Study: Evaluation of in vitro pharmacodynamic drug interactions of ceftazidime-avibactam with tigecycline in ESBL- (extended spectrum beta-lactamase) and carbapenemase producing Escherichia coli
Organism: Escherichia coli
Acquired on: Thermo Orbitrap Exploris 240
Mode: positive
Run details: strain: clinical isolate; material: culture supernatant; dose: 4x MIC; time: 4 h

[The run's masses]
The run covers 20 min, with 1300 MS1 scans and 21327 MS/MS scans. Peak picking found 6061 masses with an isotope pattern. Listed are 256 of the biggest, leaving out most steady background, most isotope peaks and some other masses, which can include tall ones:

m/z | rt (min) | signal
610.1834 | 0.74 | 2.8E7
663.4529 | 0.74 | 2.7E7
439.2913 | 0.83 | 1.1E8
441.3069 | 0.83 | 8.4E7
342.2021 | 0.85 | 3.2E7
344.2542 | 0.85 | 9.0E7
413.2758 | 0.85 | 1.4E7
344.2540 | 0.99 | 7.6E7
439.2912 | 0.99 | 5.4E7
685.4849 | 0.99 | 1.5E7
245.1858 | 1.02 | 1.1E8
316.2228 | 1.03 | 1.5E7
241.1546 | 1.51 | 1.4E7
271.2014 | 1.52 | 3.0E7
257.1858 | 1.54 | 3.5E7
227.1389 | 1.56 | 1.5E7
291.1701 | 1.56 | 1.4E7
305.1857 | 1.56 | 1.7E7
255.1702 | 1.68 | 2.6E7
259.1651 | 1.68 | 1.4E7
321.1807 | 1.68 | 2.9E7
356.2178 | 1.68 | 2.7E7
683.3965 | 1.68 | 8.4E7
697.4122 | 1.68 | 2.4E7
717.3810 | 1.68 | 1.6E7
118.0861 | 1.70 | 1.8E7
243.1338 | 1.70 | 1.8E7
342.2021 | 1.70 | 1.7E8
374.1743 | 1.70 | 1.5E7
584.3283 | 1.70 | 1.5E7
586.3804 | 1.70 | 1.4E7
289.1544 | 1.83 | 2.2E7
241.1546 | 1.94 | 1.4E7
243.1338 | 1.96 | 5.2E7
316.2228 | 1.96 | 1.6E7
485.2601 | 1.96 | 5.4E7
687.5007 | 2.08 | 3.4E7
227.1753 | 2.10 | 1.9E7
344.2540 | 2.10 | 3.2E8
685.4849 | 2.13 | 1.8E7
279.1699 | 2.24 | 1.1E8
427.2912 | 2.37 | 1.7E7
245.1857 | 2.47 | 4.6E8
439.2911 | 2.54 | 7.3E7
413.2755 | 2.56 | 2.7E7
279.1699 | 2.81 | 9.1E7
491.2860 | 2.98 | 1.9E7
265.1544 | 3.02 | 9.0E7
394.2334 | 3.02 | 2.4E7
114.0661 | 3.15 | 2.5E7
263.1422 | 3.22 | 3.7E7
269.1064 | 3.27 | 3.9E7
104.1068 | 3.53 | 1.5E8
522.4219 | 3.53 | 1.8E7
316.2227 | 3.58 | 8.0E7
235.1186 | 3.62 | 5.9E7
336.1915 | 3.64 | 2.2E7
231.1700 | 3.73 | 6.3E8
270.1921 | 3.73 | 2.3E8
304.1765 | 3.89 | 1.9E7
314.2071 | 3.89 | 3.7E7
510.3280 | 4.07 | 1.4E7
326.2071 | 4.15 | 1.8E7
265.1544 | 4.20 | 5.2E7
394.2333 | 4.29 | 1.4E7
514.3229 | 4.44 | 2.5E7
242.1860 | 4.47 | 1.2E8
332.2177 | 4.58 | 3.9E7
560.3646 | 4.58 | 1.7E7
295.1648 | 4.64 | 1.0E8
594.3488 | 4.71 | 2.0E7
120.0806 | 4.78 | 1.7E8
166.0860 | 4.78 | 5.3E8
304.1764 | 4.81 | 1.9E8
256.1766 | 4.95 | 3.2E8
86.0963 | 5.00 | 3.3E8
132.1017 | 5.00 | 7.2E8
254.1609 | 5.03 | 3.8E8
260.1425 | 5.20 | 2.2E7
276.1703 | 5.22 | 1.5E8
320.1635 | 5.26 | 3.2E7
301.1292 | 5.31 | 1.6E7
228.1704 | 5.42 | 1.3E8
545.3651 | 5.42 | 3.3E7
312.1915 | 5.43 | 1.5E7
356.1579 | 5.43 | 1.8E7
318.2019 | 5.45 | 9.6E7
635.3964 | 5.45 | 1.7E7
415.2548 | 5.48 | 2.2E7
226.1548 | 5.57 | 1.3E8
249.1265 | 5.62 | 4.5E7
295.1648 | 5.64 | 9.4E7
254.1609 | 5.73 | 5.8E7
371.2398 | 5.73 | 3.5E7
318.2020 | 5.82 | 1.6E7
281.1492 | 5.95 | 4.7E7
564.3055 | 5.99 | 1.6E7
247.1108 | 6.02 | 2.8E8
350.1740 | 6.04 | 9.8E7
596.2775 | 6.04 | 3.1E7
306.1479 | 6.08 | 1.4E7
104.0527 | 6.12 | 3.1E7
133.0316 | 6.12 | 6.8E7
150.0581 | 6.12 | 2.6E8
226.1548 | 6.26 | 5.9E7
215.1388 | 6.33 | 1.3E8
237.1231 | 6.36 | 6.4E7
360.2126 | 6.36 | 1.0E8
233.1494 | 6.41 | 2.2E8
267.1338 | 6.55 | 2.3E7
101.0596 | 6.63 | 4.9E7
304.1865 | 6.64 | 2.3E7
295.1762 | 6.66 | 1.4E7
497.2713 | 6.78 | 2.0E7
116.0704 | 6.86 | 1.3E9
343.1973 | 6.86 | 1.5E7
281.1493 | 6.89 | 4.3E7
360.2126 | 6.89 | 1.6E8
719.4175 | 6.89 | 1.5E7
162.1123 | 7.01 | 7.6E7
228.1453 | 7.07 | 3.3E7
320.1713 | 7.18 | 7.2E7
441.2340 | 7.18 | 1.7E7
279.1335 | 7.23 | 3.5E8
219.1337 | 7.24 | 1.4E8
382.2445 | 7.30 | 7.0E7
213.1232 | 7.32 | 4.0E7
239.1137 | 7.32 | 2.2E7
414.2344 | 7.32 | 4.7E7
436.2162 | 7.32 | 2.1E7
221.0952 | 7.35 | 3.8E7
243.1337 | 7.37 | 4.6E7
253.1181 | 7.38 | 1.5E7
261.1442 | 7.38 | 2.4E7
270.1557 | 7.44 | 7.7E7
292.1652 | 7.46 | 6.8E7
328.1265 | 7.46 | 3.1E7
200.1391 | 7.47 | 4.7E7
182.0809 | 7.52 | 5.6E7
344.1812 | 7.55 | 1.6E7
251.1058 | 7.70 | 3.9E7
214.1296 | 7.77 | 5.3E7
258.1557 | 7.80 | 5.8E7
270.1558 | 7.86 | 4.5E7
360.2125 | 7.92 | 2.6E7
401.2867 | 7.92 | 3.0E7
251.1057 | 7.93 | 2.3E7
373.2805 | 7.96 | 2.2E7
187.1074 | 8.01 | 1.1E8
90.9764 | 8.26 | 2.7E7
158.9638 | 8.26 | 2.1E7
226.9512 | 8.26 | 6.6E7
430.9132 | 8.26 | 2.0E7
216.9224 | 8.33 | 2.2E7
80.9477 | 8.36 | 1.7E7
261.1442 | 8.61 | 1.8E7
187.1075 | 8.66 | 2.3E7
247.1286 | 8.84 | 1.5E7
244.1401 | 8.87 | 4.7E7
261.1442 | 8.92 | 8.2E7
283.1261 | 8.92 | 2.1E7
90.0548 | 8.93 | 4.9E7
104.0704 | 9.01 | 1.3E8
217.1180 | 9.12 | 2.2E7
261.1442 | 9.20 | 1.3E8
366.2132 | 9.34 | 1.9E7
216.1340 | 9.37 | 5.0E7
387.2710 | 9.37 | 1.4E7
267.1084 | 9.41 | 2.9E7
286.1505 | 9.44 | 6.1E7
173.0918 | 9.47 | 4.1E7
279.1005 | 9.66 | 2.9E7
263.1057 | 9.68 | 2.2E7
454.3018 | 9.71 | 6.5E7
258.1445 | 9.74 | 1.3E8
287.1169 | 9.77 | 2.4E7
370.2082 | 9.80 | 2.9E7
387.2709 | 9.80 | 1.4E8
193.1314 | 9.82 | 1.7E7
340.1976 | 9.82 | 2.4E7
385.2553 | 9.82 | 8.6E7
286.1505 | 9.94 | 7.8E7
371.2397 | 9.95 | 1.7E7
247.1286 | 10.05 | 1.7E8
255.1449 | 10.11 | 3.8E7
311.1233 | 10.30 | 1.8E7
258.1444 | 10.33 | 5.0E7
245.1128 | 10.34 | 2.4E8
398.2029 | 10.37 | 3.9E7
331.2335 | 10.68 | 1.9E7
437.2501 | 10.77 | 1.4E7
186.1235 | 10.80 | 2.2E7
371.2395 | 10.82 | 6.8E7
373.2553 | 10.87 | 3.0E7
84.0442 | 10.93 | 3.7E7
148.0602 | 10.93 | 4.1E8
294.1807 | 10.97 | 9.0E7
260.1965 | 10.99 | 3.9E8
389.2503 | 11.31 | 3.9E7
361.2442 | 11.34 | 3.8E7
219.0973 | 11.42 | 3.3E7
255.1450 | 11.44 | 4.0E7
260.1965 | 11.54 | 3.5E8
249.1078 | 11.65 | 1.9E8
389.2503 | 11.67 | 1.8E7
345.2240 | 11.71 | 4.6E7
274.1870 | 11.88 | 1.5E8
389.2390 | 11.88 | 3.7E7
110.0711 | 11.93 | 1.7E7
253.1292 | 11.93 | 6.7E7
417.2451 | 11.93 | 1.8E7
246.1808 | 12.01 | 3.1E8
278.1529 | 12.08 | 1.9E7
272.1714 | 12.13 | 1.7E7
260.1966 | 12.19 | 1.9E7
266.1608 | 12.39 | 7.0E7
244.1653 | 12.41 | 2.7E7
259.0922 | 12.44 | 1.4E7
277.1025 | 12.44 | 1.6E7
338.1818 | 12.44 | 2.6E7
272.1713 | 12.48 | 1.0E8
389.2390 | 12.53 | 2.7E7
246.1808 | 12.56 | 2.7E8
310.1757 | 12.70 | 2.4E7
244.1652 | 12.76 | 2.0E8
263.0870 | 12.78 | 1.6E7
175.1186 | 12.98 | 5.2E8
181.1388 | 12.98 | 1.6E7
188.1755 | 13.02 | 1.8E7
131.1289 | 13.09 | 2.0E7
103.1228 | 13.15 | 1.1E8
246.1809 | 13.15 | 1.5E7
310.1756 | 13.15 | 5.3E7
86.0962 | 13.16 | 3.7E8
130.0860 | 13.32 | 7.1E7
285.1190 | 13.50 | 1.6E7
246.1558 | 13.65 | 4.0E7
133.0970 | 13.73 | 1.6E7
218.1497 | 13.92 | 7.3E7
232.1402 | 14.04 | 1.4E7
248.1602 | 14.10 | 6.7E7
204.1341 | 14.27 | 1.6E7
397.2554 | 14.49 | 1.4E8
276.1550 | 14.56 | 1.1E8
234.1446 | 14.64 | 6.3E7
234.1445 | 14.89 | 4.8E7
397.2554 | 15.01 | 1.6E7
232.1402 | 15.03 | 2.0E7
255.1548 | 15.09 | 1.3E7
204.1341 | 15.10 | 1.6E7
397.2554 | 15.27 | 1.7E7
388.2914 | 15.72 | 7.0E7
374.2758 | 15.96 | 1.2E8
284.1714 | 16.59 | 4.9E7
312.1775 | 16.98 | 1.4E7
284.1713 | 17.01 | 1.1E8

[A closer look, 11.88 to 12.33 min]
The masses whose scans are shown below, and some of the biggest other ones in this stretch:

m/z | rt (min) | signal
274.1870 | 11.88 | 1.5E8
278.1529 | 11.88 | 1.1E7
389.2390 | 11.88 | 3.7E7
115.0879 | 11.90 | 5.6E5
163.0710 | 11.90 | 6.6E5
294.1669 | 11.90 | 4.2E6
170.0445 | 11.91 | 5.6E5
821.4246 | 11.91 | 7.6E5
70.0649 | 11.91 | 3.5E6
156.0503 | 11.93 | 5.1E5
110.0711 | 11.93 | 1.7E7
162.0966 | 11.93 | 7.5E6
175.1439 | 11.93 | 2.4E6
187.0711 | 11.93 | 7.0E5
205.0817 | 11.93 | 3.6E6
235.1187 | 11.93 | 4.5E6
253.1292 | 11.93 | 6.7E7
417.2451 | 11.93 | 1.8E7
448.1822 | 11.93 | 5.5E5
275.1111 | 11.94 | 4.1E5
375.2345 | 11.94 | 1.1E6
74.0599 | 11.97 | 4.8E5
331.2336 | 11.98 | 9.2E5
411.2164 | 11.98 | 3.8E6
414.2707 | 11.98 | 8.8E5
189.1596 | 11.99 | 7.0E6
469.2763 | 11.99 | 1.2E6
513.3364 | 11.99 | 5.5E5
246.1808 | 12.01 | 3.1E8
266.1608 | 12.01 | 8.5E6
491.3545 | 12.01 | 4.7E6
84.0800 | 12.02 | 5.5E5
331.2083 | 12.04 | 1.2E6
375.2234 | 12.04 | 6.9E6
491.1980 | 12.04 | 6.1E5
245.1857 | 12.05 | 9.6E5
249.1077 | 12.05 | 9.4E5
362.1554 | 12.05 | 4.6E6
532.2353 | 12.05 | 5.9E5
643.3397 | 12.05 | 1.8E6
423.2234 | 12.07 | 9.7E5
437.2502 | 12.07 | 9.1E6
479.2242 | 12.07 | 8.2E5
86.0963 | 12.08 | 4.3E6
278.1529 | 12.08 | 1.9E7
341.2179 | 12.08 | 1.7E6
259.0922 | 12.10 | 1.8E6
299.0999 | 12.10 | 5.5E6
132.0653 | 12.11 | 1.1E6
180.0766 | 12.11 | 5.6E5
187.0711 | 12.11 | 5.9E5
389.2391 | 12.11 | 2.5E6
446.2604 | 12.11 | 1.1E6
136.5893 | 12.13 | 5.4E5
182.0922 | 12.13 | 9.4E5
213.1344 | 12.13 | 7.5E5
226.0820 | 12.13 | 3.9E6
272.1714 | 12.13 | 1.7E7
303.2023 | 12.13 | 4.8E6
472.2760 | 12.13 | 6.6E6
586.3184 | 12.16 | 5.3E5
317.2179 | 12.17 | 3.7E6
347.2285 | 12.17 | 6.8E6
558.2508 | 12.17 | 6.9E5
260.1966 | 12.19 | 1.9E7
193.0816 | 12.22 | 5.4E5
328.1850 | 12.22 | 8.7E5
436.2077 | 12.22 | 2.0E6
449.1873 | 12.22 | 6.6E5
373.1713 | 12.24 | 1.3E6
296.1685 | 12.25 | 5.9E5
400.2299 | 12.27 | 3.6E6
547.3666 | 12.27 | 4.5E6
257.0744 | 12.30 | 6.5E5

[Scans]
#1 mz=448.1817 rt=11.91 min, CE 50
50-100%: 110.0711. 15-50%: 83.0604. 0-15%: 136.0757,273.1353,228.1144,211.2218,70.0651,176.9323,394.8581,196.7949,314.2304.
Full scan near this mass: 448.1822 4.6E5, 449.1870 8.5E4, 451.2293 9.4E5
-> [M+H]+ of C20H25N5O7; a weak lead is NC(Cc1cnc[nH]1)C(=O)NC(Cc1ccc(O)cc1)C(=O)NC(CCC(=O)O)C(=O)O or something close to it. Confidence 0.67. Likely class: Polypeptides.
Peak formulas, by exact mass: 70.0651 = C4H8N+ | 83.0604 = C4H7N2+ | 110.0711 = C5H8N3+ | 136.0757 = C8H10NO+

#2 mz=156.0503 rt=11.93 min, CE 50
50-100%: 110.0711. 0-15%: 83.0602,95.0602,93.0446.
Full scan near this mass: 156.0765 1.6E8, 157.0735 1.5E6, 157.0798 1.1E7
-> Unassigned. The spectrum may be mixed.

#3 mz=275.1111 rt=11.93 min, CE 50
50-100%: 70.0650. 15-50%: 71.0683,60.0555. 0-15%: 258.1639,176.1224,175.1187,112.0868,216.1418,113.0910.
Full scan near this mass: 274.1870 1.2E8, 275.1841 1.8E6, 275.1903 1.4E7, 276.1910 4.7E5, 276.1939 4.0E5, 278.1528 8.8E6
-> Likely Pro-His, O=C(O)C(Cc1cnc[nH]1)NC(=O)C1CCCN1 or a close isomer (C11H16N4O3, [M+Na]+). This ion alone may not settle the call. Confidence 0.73. The spectrum may be mixed.
Peak formulas, by exact mass: 70.0650 = C4H8N+ | 112.0868 = C5H10N3+

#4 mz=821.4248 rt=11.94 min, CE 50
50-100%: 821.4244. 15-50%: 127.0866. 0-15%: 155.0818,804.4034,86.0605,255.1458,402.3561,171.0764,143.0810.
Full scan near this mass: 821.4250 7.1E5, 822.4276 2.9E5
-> By mass alone: 171.0764 C7H11N2O3+, 155.0818 C7H11N2O2+, 143.0810 C6H11N2O2+, 127.0866 C6H11N2O+.

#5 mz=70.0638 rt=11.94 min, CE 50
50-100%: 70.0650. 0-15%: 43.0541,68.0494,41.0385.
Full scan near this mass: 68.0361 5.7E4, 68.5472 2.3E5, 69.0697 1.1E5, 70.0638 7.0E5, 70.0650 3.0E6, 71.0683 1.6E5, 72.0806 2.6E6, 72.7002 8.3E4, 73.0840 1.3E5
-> Best ion formula, uncertain: C4H8N+. Confidence 0.88.
Peak formulas, by exact mass: 41.0385 = C3H5+ | 43.0541 = C3H7+ | 70.0650 = C4H8N+ precursor

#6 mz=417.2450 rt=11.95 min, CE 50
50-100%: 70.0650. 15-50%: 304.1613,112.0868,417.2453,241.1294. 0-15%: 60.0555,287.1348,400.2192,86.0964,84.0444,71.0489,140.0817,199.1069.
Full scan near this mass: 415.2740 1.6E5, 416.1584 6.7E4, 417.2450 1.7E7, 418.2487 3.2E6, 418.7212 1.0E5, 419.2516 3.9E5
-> [M+H]+ of C17H32N6O6; a weak lead is Arg-Glu-Ile, CCC(C)C(NC(=O)C(CCC(=O)O)NC(=O)C(N)CCCN=C(N)N)C(=O)O or something close to it. Confidence 0.52. Likely class: Polypeptides.
Ranked candidates for C17H32N6O6 [M+H]+: 18% Arg-Glu-Ile, CCC(C)C(NC(=O)C(CCC(=O)O)NC(=O)C(N)CCCN=C(N)N)C(=O)O | 11% Arg-Glu-Leu, CC(C)CC(NC(=O)C(CCC(=O)O)NC(=O)C(N)CCCN=C(N)N)C(=O)O | 71% something else
Peak formulas, by exact mass: 70.0650 = C4H8N+ | 71.0489 = C4H7O+ | 84.0444 = C4H6NO+ | 86.0964 = C5H12N+ | 112.0868 = C5H10N3+ | 140.0817 = C6H10N3O+ | 199.1069 = C9H15N2O3+ | 241.1294 = C10H17N4O3+ | 287.1348 = C11H19N4O5+ | 304.1613 = C11H22N5O5+ | 400.2192 = C17H30N5O6+ | 417.2453 = C17H33N6O6+ precursor

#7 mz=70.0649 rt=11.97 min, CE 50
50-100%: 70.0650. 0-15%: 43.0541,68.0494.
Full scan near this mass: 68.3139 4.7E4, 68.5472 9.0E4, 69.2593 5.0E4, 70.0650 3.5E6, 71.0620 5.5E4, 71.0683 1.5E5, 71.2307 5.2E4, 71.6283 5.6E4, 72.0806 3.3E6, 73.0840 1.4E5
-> The ion is C4H8N+. Confidence 0.99.
Peak formulas, by exact mass: 43.0541 = C3H7+ | 70.0650 = C4H8N+ precursor

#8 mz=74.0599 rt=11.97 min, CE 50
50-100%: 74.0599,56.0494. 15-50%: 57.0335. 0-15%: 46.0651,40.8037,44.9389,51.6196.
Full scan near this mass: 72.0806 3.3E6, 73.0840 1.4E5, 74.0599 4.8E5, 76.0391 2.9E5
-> The ion is C3H8NO+. May be an in-source fragment. Confidence 1.00.
Peak formulas, by exact mass: 46.0651 = C2H8N+ | 56.0494 = C3H6N+ | 57.0335 = C3H5O+ | 74.0599 = C3H8NO+ precursor

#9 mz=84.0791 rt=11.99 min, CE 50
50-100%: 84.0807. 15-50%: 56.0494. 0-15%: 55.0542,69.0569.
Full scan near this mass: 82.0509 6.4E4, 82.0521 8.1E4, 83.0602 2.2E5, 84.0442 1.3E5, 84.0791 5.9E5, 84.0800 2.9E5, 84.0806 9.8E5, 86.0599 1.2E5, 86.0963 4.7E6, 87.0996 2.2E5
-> C5H10N+; most likely C5H9N as [M+H]+. No structure assigned. Confidence 0.87. The spectrum may be mixed.
Ranked candidates for C5H9N [M+H]+: 11% Pentanenitrile, CCCCC#N | 5% 2-ethyl-3-methyl-2H-azirine, CCC1N=C1C | 5% 2-Methylbutyronitrile, CCC(C)C#N | 79% something else
Peak formulas, by exact mass: 55.0542 = C4H7+ | 56.0494 = C3H6N+ | 84.0807 = C5H10N+ precursor

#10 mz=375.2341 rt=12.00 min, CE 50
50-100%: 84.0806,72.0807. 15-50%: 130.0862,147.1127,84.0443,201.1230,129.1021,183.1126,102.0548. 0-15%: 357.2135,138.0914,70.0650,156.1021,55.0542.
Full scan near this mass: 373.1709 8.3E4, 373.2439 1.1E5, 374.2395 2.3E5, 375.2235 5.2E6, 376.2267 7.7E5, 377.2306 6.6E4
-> C15H31N6O5+; most likely C15H30N6O5 as [M+H]+. No structure assigned. This scan alone may not settle the call. Confidence 0.83. The spectrum may be mixed.
Peak formulas, by exact mass: 55.0542 = C4H7+ | 70.0650 = C4H8N+ | 72.0807 = C4H10N+ | 84.0443 = C4H6NO+ | 84.0806 = C5H10N+ | 102.0548 = C4H8NO2+ | 129.1021 = C6H13N2O+ | 130.0862 = C6H12NO2+ | 138.0914 = C8H12NO+ | 147.1127 = C6H15N2O2+ | 156.1021 = C8H14NO2+ | 183.1126 = C9H15N2O2+ | 201.1230 = C9H17N2O3+

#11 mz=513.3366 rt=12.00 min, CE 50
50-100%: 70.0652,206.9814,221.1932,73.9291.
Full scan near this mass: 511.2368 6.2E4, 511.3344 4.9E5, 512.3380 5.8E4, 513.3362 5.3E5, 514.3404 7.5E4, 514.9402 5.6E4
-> The ion is C22H46N6NaO6+. This ion alone may not settle the call. Some main peaks are unassigned, so the spectrum may be mixed.

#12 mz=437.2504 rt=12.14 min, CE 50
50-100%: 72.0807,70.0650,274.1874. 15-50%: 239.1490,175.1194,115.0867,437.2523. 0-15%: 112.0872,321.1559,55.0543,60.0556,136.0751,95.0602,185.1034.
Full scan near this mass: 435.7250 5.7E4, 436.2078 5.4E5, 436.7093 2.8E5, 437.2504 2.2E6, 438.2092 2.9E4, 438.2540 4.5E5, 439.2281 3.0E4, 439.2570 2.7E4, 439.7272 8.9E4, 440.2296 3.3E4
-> [M+H]+ of C20H32N6O5; a weak lead is Val-Arg-Tyr, CC(C)C(N)C(=O)NC(CCCN=C(N)N)C(=O)NC(Cc1ccc(O)cc1)C(=O)O or something close to it. Confidence 0.52.
Ranked candidates for C20H32N6O5 [M+H]+: 29% Val-Arg-Tyr, CC(C)C(N)C(=O)NC(CCCN=C(N)N)C(=O)NC(Cc1ccc(O)cc1)C(=O)O | 71% something else
Peak formulas, by exact mass: 55.0543 = C4H7+ | 70.0650 = C4H8N+ | 72.0807 = C4H10N+ | 95.0602 = C5H7N2+ | 112.0872 = C5H10N3+ | 115.0867 = C5H11N2O+ | 136.0751 = C8H10NO+ | 175.1194 = C6H15N4O2+ | 185.1034 = C7H13N4O2+ | 274.1874 = C11H24N5O3+ | 321.1559 = C15H21N4O4+ | 437.2523 = C20H33N6O5+ precursor

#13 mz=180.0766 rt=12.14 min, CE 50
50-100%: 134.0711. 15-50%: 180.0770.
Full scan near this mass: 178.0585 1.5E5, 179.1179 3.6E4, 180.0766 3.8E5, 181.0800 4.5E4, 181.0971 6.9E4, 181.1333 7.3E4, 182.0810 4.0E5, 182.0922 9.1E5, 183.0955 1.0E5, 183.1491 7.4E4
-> The ion is C8H10N3O2+. Confidence 0.98.
Peak formulas, by exact mass: 134.0711 = C7H8N3+ | 180.0770 = C8H10N3O2+ precursor

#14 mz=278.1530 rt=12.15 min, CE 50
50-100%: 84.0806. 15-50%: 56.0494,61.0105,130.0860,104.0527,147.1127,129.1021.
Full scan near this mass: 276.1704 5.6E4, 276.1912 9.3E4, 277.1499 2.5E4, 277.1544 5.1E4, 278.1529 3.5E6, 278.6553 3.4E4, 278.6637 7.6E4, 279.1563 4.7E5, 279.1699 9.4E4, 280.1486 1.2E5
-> [M+H]+ of C11H23N3O3S; a weak lead is methionyllysine, CSCCC(N)C(=O)NC(CCCCN)C(=O)O or something close to it. Confidence 0.66. Likely class: Carboxylic acids and derivatives.
Peak formulas, by exact mass: 56.0494 = C3H6N+ | 61.0105 = C2H5S+ | 84.0806 = C5H10N+ | 104.0527 = C4H10NS+ | 129.1021 = C6H13N2O+ | 130.0860 = C6H12NO2+ | 147.1127 = C6H15N2O2+

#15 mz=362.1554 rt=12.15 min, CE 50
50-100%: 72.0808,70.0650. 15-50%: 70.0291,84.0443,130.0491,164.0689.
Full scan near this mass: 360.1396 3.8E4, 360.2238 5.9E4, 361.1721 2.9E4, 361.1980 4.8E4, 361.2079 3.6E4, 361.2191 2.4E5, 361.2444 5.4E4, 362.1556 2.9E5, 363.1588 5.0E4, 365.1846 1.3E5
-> C14H24N3O8+; most likely C14H23N3O8 as [M+H]+. No structure assigned. This scan alone may not settle the call. Confidence 0.92.
Ranked candidates for C14H23N3O8 [M+H]+: 31% Val-Asp-Glu, CC(C)C(N)C(=O)NC(CC(=O)O)C(=O)NC(CCC(=O)O)C(=O)O | 3% Val-Glu-Asp, CC(C)C(N)C(=O)NC(CCC(=O)O)C(=O)NC(CC(=O)O)C(=O)O | 66% something else
Peak formulas, by exact mass: 70.0291 = C3H4NO+ | 70.0650 = C4H8N+ | 72.0808 = C4H10N+ | 84.0443 = C4H6NO+ | 130.0491 = C5H8NO3+

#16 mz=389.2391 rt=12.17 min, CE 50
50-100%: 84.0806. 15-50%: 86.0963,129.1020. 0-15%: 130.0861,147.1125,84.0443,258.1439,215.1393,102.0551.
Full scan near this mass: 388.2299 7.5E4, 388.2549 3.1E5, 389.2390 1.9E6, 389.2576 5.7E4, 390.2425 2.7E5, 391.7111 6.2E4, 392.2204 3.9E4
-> [M+H]+ of C17H32N4O6; a weak lead is Lys-Ile-Glu, CCC(C)C(NC(=O)C(N)CCCCN)C(=O)NC(CCC(=O)O)C(=O)O or something close to it. Confidence 0.50.
Ranked candidates for C17H32N4O6 [M+H]+: 30% Lys-Ile-Glu, CCC(C)C(NC(=O)C(N)CCCCN)C(=O)NC(CCC(=O)O)C(=O)O | 11% Lys-Leu-Glu, CC(C)CC(NC(=O)C(N)CCCCN)C(=O)NC(CCC(=O)O)C(=O)O | 59% something else
Peak formulas, by exact mass: 84.0443 = C4H6NO+ | 84.0806 = C5H10N+ | 86.0963 = C5H12N+ | 102.0551 = C4H8NO2+ | 129.1020 = C6H13N2O+ | 130.0861 = C6H12NO2+ | 147.1125 = C6H15N2O2+ | 215.1393 = C10H19N2O3+ | 258.1439 = C11H20N3O4+

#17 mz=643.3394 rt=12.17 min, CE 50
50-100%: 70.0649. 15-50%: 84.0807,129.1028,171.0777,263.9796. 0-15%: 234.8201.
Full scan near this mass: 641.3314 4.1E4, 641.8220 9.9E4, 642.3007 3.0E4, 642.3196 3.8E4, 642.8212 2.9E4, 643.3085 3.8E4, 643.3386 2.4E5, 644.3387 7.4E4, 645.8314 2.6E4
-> The ion is C27H47N8O10+. This scan alone may not settle the call. Confidence 0.94.
Peak formulas, by exact mass: 70.0649 = C4H8N+ | 84.0807 = C5H10N+ | 129.1028 = C6H13N2O+

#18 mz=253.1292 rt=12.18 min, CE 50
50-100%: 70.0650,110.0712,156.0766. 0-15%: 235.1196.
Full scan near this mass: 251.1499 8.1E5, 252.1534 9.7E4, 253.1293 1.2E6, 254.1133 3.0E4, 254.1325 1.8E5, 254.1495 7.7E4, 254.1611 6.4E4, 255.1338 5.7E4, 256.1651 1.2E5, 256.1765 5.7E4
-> This mass peaks at the same time as that of scan 3, and together they fit one molecule, C11H16N4O3, as [M+Na]+ there and [M+H]+ here. Likely Pro-His, O=C(O)C(Cc1cnc[nH]1)NC(=O)C1CCCN1 or a close isomer (C11H16N4O3, [M+H]+). Confidence 0.78. Likely class: Carboxylic acids and derivatives.
Peak formulas, by exact mass: 70.0650 = C4H8N+ | 110.0712 = C5H8N3+ | 156.0766 = C6H10N3O2+ | 235.1196 = C11H15N4O2+

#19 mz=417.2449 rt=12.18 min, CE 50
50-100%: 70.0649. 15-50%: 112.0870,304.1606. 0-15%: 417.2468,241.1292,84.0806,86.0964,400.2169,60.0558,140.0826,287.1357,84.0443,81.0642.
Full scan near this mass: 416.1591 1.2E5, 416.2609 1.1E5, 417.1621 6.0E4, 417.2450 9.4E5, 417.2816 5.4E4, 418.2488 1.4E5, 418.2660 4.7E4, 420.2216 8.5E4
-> [M+H]+ of C17H32N6O6; a weak lead is Arg-Glu-Ile, CCC(C)C(NC(=O)C(CCC(=O)O)NC(=O)C(N)CCCN=C(N)N)C(=O)O or something close to it. Confidence 0.52.
Ranked candidates for C17H32N6O6 [M+H]+: 18% Arg-Glu-Ile, CCC(C)C(NC(=O)C(CCC(=O)O)NC(=O)C(N)CCCN=C(N)N)C(=O)O | 11% Arg-Glu-Leu, CC(C)CC(NC(=O)C(CCC(=O)O)NC(=O)C(N)CCCN=C(N)N)C(=O)O | 71% something else
Peak formulas, by exact mass: 70.0649 = C4H8N+ | 84.0443 = C4H6NO+ | 84.0806 = C5H10N+ | 86.0964 = C5H12N+ | 112.0870 = C5H10N3+ | 140.0826 = C6H10N3O+ | 241.1292 = C10H17N4O3+ | 287.1357 = C11H19N4O5+ | 304.1606 = C11H22N5O5+ | 417.2468 = C17H33N6O6+ precursor

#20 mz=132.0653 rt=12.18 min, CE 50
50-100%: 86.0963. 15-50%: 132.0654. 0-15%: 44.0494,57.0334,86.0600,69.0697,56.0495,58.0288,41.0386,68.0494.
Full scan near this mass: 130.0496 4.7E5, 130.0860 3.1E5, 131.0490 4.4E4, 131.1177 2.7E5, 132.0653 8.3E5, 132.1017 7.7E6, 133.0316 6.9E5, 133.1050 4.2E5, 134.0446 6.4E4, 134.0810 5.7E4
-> The ion is C5H10NO3+. Some main peaks are unassigned, so the spectrum may be mixed. The spectrum may be mixed.

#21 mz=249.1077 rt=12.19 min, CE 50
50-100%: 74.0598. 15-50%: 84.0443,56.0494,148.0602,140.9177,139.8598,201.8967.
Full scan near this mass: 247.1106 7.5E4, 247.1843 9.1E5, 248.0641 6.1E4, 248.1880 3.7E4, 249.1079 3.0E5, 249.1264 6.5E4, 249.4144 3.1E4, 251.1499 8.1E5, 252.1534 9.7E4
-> [M+H]+ of C9H16N2O6; a weak lead is Thr-Glu, CC(O)C(N)C(=O)NC(CCC(=O)O)C(=O)O or something close to it. Confidence 0.69. Likely class: Carboxylic acids and derivatives.
Peak formulas, by exact mass: 56.0494 = C3H6N+ | 74.0598 = C3H8NO+ | 84.0443 = C4H6NO+ | 148.0602 = C5H10NO4+

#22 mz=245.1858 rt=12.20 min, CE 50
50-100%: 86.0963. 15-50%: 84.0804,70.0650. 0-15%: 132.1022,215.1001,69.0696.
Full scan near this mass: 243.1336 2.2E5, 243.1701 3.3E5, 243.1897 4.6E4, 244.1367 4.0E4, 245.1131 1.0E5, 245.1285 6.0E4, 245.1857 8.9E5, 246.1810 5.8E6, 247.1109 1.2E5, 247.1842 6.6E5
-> [M+H]+ of C12H24N2O3; a weak lead is H-Leu-Ile-OH, CCC(C)C(NC(=O)C(N)CC(C)C)C(=O)O or something close to it. Confidence 0.56.
Peak formulas, by exact mass: 69.0696 = C5H9+ | 70.0650 = C4H8N+ | 84.0804 = C5H10N+ | 86.0963 = C5H12N+ | 132.1022 = C6H14NO2+

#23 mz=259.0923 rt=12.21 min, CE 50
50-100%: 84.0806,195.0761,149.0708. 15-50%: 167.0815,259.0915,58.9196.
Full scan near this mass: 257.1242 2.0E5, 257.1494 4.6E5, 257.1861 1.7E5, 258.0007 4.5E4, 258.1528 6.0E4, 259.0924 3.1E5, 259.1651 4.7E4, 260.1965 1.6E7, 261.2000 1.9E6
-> Best ion formula, uncertain: C10H15N2O6+. Confidence 0.89.
Peak formulas, by exact mass: 84.0806 = C5H10N+ | 149.0708 = C8H9N2O+ | 167.0815 = C8H11N2O2+ | 195.0761 = C9H11N2O3+ | 259.0915 = C10H15N2O6+ precursor

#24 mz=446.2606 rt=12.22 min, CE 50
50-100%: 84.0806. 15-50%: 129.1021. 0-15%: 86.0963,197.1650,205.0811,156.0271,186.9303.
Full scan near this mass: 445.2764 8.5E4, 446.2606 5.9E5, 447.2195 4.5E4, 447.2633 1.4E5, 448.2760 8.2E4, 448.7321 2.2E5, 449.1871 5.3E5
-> C19H36N5O7+; most likely C19H35N5O7 as [M+H]+. No structure assigned. Confidence 0.97.
Peak formulas, by exact mass: 84.0806 = C5H10N+ | 86.0963 = C5H12N+ | 129.1021 = C6H13N2O+ | 197.1650 = C11H21N2O+ | 205.0811 = C7H13N2O5+

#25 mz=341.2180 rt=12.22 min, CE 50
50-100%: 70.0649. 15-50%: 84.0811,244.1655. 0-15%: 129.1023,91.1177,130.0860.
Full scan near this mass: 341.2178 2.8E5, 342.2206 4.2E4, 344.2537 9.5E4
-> Level 3: C16H28N4O4 | [M+H]+ | prolylprolyllysine or isomer | NCCCCC(NC(=O)C1CCCN1C(=O)C1CCCN1)C(=O)O.
Peak formulas, by exact mass: 70.0649 = C4H8N+ | 84.0811 = C5H10N+ | 129.1023 = C6H13N2O+ | 130.0860 = C6H12NO2+ | 244.1655 = C11H22N3O3+

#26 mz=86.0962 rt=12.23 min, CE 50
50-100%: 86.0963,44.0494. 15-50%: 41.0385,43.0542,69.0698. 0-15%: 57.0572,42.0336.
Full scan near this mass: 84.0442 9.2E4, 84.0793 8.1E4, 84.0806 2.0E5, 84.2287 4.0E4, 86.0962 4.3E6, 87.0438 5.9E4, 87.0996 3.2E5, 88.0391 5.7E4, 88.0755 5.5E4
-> The ion is C5H12N+. May be an in-source fragment. Confidence 1.00.
Peak formulas, by exact mass: 41.0385 = C3H5+ | 42.0336 = C2H4N+ | 43.0542 = C3H7+ | 44.0494 = C2H6N+ | 69.0698 = C5H9+ | 86.0963 = C5H12N+ precursor

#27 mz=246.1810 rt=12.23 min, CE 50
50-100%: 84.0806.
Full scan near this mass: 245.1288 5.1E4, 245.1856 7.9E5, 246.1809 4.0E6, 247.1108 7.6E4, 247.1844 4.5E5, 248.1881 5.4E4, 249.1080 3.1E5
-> C11H24N3O3+; most likely C11H23N3O3 as [M+H]+. No structure assigned. Confidence 1.00.
Peak formulas, by exact mass: 84.0806 = C5H10N+

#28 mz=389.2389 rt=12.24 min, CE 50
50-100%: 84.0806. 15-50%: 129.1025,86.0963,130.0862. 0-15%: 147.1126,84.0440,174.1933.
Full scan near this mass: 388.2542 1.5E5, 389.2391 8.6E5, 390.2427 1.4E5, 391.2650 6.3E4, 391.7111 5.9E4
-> [M+H]+ of C17H32N4O6; a weak lead is Lys-Ile-Glu, CCC(C)C(NC(=O)C(N)CCCCN)C(=O)NC(CCC(=O)O)C(=O)O or something close to it. Confidence 0.51.
Ranked candidates for C17H32N4O6 [M+H]+: 30% Lys-Ile-Glu, CCC(C)C(NC(=O)C(N)CCCCN)C(=O)NC(CCC(=O)O)C(=O)O | 11% Lys-Leu-Glu, CC(C)CC(NC(=O)C(N)CCCCN)C(=O)NC(CCC(=O)O)C(=O)O | 59% something else
Peak formulas, by exact mass: 84.0440 = C4H6NO+ | 84.0806 = C5H10N+ | 86.0963 = C5H12N+ | 129.1025 = C6H13N2O+ | 130.0862 = C6H12NO2+ | 147.1126 = C6H15N2O2+

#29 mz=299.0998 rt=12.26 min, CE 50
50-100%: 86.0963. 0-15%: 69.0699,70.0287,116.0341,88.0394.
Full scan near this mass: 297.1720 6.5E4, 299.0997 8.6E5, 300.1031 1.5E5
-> C9H20N2O7P+; most likely C9H19N2O7P as [M+H]+. No structure assigned. Confidence 0.99.
Ranked candidates for C9H19N2O7P [M+H]+: 19% CCC(C)C(N)C(=O)NC(COP(=O)(O)O)C(=O)O (in silico) | 4% CC(C)CC(N)C(=O)NC(COP(=O)(O)O)C(=O)O (in silico) | 77% something else
Peak formulas, by exact mass: 69.0699 = C5H9+ | 70.0287 = C3H4NO+ | 86.0963 = C5H12N+ | 88.0394 = C3H6NO2+ | 116.0341 = C4H6NO3+

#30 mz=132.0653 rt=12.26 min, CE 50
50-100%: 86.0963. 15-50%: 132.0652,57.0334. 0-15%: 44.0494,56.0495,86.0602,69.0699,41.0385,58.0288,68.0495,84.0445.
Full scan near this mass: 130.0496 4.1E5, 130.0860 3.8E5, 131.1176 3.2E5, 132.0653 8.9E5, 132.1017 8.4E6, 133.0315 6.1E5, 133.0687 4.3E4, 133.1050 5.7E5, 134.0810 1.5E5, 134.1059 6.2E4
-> The ion is C5H10NO3+. Some main peaks are unassigned, so the spectrum may be mixed. The spectrum may be mixed.

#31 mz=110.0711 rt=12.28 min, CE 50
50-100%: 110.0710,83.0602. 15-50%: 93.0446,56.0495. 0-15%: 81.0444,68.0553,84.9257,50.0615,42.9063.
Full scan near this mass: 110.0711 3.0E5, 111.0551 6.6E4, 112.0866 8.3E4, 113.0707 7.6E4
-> The ion is C5H8N3+. May be an in-source fragment. Confidence 1.00.
Peak formulas, by exact mass: 56.0495 = C3H6N+ | 81.0444 = C4H5N2+ | 83.0602 = C4H7N2+ | 93.0446 = C5H5N2+ | 110.0710 = C5H8N3+ precursor

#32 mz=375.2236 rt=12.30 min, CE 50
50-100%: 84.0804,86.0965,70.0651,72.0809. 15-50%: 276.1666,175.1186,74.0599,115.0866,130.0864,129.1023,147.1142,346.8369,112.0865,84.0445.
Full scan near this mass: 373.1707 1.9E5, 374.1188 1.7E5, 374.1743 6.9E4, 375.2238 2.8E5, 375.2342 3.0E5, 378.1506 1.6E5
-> [M+H]+ of C16H30N4O6; a weak lead is glutamylvalyllysine, CC(C)C(NC(=O)C(N)CCC(=O)O)C(=O)NC(CCCCN)C(=O)O or something close to it. This scan alone may not settle the call. Confidence 0.54. The spectrum may be mixed.
Peak formulas, by exact mass: 70.0651 = C4H8N+ | 72.0809 = C4H10N+ | 74.0599 = C3H8NO+ | 84.0445 = C4H6NO+ | 84.0804 = C5H10N+ | 86.0965 = C5H12N+ | 112.0865 = C5H10N3+ | 115.0866 = C5H11N2O+ | 129.1023 = C6H13N2O+ | 130.0864 = C6H12NO2+ | 175.1186 = C6H15N4O2+

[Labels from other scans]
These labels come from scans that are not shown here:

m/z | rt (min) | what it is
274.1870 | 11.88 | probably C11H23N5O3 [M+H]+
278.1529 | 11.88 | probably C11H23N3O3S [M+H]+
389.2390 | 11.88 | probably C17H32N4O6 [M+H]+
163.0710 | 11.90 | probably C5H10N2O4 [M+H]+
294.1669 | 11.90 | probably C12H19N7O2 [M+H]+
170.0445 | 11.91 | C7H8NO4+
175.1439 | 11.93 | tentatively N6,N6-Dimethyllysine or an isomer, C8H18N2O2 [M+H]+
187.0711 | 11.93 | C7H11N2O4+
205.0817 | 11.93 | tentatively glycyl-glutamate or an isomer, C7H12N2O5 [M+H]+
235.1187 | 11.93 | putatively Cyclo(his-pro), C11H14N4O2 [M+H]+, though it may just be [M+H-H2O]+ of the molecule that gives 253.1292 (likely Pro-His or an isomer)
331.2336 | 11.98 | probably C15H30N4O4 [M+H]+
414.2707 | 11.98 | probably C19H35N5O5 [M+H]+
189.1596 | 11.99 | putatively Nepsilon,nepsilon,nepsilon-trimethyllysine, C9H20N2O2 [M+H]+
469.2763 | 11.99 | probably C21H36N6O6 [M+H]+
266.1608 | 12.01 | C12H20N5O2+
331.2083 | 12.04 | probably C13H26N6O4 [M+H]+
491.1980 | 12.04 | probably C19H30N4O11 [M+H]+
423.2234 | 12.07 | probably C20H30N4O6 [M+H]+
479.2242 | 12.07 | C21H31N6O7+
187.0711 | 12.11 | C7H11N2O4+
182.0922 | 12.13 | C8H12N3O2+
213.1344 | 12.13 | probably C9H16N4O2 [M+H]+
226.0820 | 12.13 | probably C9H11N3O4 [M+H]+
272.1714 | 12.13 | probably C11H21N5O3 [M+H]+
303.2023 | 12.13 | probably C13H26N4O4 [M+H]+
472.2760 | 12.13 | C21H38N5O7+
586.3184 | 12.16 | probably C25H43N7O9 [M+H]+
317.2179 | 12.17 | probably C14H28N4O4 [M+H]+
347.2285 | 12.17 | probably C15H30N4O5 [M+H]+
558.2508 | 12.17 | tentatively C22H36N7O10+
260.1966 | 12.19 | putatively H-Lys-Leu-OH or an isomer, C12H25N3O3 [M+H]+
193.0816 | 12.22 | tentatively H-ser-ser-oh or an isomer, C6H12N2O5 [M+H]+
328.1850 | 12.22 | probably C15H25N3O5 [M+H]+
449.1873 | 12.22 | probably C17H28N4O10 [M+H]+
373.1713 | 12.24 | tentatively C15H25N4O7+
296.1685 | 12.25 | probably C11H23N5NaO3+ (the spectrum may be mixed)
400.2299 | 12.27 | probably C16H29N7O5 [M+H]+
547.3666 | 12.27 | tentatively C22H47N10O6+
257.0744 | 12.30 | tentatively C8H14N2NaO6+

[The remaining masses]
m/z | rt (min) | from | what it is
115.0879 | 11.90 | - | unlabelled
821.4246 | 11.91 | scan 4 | unlabelled
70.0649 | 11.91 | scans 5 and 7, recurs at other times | tentatively C4H8N+ (perhaps background, or a peak's tail)
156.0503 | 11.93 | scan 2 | unlabelled
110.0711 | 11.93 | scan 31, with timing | C5H8N3+, probably an in-source fragment of the molecule that gives 253.1292 (likely Pro-His or an isomer)
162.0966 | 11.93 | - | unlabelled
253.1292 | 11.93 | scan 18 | likely Pro-His or an isomer, C11H16N4O3 [M+H]+
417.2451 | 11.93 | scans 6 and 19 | tentatively Arg-Glu-Ile or an isomer, C17H32N6O6 [M+H]+
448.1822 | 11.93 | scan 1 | tentatively NC(Cc1cnc[nH]1)C(=O)NC(Cc1ccc(O)cc1)C(=O)NC(CCC(=O)O)C(=O)O or an isomer, C20H25N5O7 [M+H]+
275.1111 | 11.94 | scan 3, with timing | probably [M+Na]+ of the molecule that gives 253.1292 (likely Pro-His or an isomer)
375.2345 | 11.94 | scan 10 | probably C15H30N6O5 [M+H]+ (the spectrum may be mixed)
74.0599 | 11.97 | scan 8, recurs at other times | C3H8NO+ (perhaps background, or a peak's tail)
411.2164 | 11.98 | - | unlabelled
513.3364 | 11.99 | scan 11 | probably C22H46N6NaO6+ (the spectrum may be mixed)
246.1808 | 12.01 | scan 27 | probably C11H23N3O3 [M+H]+
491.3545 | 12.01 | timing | probably [2M+H]+ of the molecule that gives 246.1808 (C11H23N3O3)
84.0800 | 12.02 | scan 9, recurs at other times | probably C5H9N [M+H]+ (the spectrum may be mixed) (perhaps background, or a peak's tail)
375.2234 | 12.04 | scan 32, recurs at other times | tentatively glutamylvalyllysine or an isomer, C16H30N4O6 [M+H]+ (the spectrum may be mixed) (perhaps background, or a peak's tail)
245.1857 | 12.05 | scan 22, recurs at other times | tentatively H-Leu-Ile-OH or an isomer, C12H24N2O3 [M+H]+ (perhaps background, or a peak's tail)
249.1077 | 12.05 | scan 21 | tentatively Thr-Glu or an isomer, C9H16N2O6 [M+H]+
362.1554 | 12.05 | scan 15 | probably C14H23N3O8 [M+H]+
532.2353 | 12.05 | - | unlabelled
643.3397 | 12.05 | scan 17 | probably C27H47N8O10+
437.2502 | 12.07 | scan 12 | tentatively Val-Arg-Tyr or an isomer, C20H32N6O5 [M+H]+
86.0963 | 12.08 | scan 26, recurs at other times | C5H12N+ (perhaps background, or a peak's tail)
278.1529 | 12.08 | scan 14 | tentatively methionyllysine or an isomer, C11H23N3O3S [M+H]+
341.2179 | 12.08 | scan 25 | tentatively prolylprolyllysine or an isomer, C16H28N4O4 [M+H]+
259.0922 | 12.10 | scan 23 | tentatively C10H15N2O6+
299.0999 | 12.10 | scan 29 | probably C9H19N2O7P [M+H]+
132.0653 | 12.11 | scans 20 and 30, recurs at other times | probably C5H10NO3+ (the spectrum may be mixed) (perhaps background, or a peak's tail)
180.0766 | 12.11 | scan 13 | C8H10N3O2+
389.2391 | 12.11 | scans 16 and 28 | tentatively Lys-Ile-Glu or an isomer, C17H32N4O6 [M+H]+
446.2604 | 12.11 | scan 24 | probably C19H35N5O7 [M+H]+
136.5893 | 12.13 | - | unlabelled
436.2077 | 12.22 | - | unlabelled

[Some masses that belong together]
- At 11.93 min, 3 masses probably come from one molecule, likely Pro-His or an isomer (C11H16N4O3): 253.1292 [M+H]+, 275.1111 [M+Na]+ and 110.0711 fragment.
- At 12.01 min, 2 masses probably come from one molecule, C11H23N3O3: 246.1808 [M+H]+ and 491.3545 [2M+H]+.